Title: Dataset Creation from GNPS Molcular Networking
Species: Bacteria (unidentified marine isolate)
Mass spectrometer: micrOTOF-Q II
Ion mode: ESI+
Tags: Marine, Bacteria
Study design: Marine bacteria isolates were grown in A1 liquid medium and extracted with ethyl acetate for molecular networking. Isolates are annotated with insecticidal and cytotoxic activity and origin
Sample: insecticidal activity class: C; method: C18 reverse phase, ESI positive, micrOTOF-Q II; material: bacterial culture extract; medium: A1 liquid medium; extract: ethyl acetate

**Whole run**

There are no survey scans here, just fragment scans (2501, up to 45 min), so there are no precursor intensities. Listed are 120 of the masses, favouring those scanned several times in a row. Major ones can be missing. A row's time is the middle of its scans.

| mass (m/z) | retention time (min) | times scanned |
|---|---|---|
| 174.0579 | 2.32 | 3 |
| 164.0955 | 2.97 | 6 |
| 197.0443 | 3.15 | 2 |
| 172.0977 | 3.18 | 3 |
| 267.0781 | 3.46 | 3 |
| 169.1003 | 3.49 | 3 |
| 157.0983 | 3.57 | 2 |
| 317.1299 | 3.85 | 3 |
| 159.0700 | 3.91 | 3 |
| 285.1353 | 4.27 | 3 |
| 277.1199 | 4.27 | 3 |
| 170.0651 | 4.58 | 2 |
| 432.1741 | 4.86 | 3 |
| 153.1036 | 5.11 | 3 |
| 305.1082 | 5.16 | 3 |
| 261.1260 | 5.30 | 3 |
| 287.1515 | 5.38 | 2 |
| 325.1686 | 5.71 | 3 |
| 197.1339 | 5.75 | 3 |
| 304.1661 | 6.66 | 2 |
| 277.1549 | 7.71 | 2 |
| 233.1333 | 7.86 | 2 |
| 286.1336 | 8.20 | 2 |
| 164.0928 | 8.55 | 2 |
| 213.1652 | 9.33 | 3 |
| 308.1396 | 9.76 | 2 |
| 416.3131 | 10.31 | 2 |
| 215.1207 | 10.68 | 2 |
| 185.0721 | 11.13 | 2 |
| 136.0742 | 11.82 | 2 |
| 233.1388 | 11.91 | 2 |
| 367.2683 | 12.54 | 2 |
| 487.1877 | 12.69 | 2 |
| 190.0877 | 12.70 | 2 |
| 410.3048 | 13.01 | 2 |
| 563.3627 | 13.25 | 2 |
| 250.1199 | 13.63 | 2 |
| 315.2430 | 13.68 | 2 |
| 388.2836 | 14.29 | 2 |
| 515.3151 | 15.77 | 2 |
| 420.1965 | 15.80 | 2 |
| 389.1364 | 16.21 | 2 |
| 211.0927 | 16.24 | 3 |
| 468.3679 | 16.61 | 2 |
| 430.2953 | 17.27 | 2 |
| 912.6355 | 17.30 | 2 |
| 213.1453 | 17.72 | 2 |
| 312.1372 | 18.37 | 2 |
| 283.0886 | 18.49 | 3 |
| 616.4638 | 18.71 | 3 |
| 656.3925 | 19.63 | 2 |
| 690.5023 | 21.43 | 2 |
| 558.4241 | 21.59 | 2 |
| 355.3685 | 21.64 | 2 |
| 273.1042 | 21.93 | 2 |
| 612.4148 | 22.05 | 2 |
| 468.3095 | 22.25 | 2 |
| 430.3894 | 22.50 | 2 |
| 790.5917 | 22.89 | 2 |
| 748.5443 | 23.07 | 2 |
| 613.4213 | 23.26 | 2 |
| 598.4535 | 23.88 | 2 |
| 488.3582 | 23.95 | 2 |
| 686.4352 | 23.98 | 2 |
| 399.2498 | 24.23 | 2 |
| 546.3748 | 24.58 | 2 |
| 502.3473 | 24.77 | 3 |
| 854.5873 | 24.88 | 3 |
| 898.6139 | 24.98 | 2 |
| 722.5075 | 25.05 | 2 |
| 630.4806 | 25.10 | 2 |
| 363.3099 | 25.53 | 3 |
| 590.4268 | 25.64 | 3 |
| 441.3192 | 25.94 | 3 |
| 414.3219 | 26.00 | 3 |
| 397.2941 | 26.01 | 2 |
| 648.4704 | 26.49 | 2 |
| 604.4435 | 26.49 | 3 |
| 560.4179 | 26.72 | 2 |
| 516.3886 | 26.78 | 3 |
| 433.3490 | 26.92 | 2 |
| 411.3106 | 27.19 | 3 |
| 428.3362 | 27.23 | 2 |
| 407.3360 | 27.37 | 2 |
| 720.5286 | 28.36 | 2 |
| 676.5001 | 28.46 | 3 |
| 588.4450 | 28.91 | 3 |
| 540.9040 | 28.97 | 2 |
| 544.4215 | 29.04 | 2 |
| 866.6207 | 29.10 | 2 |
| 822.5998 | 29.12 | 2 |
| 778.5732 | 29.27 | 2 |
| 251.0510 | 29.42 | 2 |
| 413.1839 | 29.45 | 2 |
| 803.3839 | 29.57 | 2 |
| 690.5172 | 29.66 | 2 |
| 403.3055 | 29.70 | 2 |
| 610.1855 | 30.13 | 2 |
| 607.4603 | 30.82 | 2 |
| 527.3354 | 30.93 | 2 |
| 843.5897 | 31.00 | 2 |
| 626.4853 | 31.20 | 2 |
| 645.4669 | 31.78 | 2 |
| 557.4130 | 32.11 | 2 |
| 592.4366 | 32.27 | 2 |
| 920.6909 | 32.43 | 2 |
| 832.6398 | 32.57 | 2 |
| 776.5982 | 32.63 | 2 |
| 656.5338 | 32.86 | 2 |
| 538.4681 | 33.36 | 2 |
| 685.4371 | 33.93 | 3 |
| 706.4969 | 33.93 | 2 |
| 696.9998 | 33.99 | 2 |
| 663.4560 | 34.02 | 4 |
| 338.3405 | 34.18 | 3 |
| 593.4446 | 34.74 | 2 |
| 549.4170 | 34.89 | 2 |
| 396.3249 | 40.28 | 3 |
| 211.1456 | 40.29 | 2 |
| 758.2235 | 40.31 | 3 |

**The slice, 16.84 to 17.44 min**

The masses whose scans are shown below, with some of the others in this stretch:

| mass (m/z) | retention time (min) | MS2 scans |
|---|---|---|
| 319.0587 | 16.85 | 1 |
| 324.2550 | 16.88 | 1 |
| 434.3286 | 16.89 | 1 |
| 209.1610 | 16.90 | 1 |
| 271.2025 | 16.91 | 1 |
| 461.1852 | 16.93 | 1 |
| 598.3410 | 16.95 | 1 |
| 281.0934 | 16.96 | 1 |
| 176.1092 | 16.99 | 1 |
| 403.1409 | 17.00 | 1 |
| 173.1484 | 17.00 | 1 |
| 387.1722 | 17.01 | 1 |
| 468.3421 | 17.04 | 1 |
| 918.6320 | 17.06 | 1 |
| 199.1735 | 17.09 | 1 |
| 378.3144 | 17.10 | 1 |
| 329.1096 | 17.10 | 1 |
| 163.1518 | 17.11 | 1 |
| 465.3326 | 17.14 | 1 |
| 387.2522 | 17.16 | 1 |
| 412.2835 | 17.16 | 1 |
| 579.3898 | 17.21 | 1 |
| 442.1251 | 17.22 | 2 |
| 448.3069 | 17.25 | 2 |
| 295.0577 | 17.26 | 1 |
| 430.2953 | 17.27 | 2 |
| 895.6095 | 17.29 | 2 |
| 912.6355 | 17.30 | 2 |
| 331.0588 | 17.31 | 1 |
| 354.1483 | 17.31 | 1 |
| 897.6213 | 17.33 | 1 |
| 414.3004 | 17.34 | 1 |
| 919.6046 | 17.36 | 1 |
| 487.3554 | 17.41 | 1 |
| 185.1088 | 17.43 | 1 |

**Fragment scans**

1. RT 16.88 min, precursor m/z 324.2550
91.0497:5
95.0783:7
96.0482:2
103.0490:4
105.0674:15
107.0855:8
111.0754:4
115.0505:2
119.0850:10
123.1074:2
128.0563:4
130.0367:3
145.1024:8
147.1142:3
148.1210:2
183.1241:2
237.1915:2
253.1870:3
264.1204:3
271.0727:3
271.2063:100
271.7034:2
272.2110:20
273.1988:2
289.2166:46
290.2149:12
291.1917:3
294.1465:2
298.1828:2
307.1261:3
Ion formula probably C19H34NO3+. (p = 0.85).
Fragment ions: 107.0855 = C8H11+; 119.0850 = C9H11+; 271.2063 = C19H27O+ (loss of 2 H2O + NH3); 289.2166 = C19H29O2+ (loss of H2O + NH3)

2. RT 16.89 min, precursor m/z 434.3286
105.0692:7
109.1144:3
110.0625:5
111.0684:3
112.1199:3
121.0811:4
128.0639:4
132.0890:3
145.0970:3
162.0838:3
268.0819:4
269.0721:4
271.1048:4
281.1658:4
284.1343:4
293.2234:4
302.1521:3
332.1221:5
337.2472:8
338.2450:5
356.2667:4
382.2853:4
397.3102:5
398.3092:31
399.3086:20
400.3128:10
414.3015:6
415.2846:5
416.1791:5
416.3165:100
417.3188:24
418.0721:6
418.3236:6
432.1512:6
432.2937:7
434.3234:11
Likely formula C26H43NO4 ([M+H]+, ion C26H44NO4+). (p = 0.90).
Fragment ions: 105.0692 = C8H9+; 337.2472 = C24H33O+; 338.2450 = C23H32NO+; 416.3165 = C26H42NO3+ (loss of H2O); 434.3234 = precursor

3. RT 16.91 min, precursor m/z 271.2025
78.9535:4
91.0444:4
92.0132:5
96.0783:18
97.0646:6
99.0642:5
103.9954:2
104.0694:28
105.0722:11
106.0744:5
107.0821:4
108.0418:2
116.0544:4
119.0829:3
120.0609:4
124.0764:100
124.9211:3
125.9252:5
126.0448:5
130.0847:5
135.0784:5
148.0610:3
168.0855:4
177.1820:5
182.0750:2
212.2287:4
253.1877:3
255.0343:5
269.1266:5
Formula candidates: C14H27N2O3+, score 0.23. Low-mass fragments fit 104.0694 C4H10NO2+.

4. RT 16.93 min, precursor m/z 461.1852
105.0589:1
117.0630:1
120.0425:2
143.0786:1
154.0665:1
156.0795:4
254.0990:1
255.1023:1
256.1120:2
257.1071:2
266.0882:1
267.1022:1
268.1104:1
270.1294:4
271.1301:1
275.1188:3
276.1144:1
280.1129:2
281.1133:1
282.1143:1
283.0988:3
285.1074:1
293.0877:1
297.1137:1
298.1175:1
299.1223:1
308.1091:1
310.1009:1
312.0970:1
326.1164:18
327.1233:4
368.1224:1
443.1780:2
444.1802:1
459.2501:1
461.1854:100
Formula candidates: C18H29N4O10+, score 0.09.

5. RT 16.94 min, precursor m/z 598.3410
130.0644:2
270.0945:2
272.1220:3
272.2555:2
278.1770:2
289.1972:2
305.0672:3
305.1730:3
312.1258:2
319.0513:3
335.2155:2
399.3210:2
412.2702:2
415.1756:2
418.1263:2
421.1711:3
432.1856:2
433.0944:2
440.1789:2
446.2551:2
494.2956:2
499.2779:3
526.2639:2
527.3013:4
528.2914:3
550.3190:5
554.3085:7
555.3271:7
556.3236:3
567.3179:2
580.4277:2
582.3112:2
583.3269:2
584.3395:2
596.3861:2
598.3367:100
Formula candidates: C27H52NO13+, score 0.16; C34H48NO8+, score 0.11. Precursor loses C2H2O to 556.3236, HNCO to 555.3271.

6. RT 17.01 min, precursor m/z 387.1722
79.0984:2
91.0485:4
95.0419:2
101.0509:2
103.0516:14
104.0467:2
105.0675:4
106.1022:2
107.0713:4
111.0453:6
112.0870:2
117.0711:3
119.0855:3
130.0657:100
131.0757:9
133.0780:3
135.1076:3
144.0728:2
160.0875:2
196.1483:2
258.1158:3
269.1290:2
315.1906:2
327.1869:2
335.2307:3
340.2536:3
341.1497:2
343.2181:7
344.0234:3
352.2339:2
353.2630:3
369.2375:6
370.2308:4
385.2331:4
Formula candidates: C24H23N2O3+, score 0.09. Low-mass fragments fit 111.0453 C6H7O2+.

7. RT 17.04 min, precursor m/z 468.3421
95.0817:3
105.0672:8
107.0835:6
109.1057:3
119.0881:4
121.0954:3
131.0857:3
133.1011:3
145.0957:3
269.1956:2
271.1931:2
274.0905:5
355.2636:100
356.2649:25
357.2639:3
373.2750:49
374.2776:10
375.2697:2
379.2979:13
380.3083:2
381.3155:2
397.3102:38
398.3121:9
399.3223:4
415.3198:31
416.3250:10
Formula candidates: C25H46N3O5+, score 0.09.

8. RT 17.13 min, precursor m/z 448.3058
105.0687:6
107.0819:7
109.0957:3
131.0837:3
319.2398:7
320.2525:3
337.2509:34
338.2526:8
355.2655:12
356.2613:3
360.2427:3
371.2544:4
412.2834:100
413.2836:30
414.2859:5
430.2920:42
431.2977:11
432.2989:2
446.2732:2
Composition C26H42NO5+; not identified further. (p = 1.00). Class: Steroids and steroid derivatives.
Fragment ions: 105.0687 = C8H9+; 319.2398 = C24H31+; 337.2509 = C24H33O+; 355.2655 = C24H35O2+ (loss of C2H7NO3); 371.2544 = C24H35O3+ (loss of C2H7NO2); 412.2834 = C26H38NO3+ (loss of 2 H2O); 430.2920 = C26H40NO4+ (loss of H2O)

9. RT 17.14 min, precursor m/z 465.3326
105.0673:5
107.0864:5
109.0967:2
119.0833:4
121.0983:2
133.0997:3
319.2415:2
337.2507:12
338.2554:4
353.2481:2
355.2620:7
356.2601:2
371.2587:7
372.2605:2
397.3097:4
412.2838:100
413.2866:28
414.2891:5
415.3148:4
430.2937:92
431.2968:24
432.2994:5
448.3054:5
Composition C26H45N2O5+; not identified further. (p = 0.99). Class: Steroids and steroid derivatives.
Fragment ions: 107.0864 = C8H11+; 119.0833 = C9H11+; 355.2620 = C24H35O2+; 371.2587 = C24H35O3+; 412.2838 = C26H38NO3+ (loss of 2 H2O + NH3); 430.2937 = C26H40NO4+ (loss of H2O + NH3); 448.3054 = C26H42NO5+ (loss of NH3)

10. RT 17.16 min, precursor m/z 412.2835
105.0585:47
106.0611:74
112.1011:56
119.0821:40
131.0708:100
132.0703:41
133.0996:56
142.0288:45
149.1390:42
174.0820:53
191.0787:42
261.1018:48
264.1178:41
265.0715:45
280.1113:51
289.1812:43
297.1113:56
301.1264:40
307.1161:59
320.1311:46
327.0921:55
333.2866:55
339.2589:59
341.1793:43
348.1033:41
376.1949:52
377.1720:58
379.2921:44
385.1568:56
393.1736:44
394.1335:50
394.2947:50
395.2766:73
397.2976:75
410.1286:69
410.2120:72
Ion formula probably C26H38NO3+. This ion alone may not settle the call. Much of the strong signal is not assigned to this ion.

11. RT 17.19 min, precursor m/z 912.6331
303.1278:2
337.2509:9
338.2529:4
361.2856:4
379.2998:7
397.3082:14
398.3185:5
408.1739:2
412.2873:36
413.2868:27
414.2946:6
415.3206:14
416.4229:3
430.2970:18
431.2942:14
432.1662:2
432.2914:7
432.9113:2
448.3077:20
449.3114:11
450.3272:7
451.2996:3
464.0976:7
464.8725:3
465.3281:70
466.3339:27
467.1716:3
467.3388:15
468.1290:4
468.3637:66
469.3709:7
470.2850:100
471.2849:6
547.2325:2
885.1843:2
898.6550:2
Likely formula C26H41NO5 ([2M+NH4]+, ion C52H86N3O10+). (p = 0.91). Class: Steroids and steroid derivatives. This ion alone may not settle the call.
Fragment ions: 398.3185 = C25H40N3O+; 415.3206 = C27H43O3+; 448.3077 = C26H42NO5+; 450.3272 = C25H44N3O4+; 469.3709 = C31H49O3+

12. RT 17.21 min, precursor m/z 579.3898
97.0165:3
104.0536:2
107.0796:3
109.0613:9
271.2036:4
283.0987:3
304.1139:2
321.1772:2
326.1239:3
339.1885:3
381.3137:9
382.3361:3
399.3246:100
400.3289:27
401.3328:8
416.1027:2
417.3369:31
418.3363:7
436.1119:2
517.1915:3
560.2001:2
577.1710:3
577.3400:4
Ion formula probably C33H55O8+. (p = 0.58).
Fragment ions: 381.3137 = C27H41O+ (loss of C6H14O7); 399.3246 = C27H43O2+ (loss of C6H12O6); 417.3369 = C27H45O3+ (loss of C6H10O5)

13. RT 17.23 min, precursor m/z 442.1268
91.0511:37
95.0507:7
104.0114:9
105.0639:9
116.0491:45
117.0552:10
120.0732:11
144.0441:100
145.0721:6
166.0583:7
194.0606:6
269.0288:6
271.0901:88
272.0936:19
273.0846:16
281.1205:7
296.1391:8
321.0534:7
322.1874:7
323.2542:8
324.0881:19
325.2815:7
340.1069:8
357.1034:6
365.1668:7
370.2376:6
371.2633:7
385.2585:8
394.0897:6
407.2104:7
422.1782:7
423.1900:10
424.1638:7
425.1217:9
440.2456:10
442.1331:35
Formula candidates: C18H24N3O8S+, score 0.09. Low-mass fragments fit 105.0639 C3H9N2O2+.

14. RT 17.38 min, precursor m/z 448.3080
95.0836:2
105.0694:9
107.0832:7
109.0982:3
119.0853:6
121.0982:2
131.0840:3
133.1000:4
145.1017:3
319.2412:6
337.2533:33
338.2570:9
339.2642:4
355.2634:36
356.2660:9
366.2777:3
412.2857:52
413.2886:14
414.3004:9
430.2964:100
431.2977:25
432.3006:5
Comes out with scan 11, and the two masses fit one molecule, C26H41NO5, as [2M+NH4]+ there and [M+H]+ here. That would make the ion C26H42NO5+.
Fragment ions: 105.0694 = C8H9+; 107.0832 = C8H11+; 119.0853 = C9H11+; 319.2412 = C24H31+; 337.2533 = C24H33O+; 355.2634 = C24H35O2+ (loss of C2H7NO3); 412.2857 = C26H38NO3+ (loss of 2 H2O); 430.2964 = C26H40NO4+ (loss of H2O)

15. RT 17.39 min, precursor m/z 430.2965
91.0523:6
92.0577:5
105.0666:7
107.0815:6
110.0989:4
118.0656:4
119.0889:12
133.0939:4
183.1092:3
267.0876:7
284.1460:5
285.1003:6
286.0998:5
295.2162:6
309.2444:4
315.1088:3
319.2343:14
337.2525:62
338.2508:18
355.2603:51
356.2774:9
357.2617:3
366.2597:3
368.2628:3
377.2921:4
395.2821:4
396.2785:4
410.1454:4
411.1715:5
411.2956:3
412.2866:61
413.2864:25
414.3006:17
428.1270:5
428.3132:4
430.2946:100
Elutes with scan 11, and together they fit one molecule, C26H41NO5, as [2M+NH4]+ there and [M+H-H2O]+ here. The ion is then C26H40NO4+.
Fragment ions: 91.0523 = C7H7+; 118.0656 = C8H8N+; 337.2525 = C24H33O+ (loss of C2H7NO3); 355.2603 = C24H35O2+ (loss of C2H5NO2); 366.2597 = C21H36NO4+ (loss of C5H4); 412.2866 = C26H38NO3+ (loss of H2O); 430.2946 = precursor

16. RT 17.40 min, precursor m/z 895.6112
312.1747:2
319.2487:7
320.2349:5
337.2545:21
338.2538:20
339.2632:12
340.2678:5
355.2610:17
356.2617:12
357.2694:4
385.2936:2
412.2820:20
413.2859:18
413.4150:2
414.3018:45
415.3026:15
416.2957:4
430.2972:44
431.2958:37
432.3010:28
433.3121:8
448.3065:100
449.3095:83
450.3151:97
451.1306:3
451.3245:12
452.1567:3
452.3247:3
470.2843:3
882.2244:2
This mass peaks at the same time as that of scan 11, and the two masses fit one molecule, C26H41NO5, as [2M+NH4]+ there and [2M+H]+ here. So this ion is probably C52H83N2O10+.
Fragment ions: 320.2349 = C23H30N+; 338.2538 = C16H36NO6+; 357.2694 = C19H37N2O4+; 412.2820 = C26H38NO3+; 448.3065 = C26H42NO5+

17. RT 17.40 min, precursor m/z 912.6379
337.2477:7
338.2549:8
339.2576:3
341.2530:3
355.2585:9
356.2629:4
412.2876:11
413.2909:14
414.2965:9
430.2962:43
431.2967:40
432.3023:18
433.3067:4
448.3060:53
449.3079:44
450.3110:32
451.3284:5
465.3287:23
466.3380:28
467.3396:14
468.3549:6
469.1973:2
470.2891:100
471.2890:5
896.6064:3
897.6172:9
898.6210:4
Ion formula probably C52H86N3O10+. (p = 0.89). Class: Steroids and steroid derivatives. This ion alone may not settle the call.
Fragment ions: 412.2876 = C19H42NO8+; 448.3060 = C26H42NO5+

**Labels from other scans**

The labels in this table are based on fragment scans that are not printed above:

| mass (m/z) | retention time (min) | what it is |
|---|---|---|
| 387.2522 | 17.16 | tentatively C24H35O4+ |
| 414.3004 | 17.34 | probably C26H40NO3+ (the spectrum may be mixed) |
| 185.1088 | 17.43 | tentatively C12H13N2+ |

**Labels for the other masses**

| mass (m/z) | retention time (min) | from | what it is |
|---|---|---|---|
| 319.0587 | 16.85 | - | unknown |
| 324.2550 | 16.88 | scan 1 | tentatively C19H34NO3+ |
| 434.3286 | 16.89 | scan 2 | probably C26H43NO4 [M+H]+ |
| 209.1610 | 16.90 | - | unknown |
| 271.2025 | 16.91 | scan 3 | unknown |
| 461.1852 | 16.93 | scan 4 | unknown |
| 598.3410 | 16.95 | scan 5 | unknown |
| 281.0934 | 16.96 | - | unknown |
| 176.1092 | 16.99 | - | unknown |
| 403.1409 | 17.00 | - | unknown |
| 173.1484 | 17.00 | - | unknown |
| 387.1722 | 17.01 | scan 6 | unknown |
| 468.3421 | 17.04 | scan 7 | unknown |
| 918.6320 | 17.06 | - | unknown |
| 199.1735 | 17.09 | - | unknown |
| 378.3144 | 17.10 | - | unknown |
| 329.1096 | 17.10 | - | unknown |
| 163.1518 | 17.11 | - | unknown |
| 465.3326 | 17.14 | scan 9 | C26H45N2O5+ |
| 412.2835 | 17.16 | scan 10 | tentatively C26H38NO3+ (the spectrum may be mixed) |
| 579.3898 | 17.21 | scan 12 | tentatively C33H55O8+ |
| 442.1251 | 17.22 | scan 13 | unknown |
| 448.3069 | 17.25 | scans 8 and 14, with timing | probably [M+H]+ of the molecule that gives 912.6355 (C26H41NO5) |
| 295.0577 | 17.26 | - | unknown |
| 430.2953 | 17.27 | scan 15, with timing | probably [M+H-H2O]+ of the molecule that gives 912.6355 (C26H41NO5) |
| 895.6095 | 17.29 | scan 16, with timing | probably [2M+H]+ of the molecule that gives 912.6355 (C26H41NO5) |
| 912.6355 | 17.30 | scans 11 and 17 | probably C26H41NO5 [2M+NH4]+ |
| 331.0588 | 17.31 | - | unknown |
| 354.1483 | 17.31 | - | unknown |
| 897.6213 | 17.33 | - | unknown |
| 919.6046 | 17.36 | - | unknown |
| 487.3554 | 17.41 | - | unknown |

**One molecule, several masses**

- At 17.30 min, 4 masses probably come from one molecule, C26H41NO5: 912.6355 [2M+NH4]+, 448.3069 [M+H]+, 430.2953 [M+H-H2O]+ and 895.6095 [2M+H]+.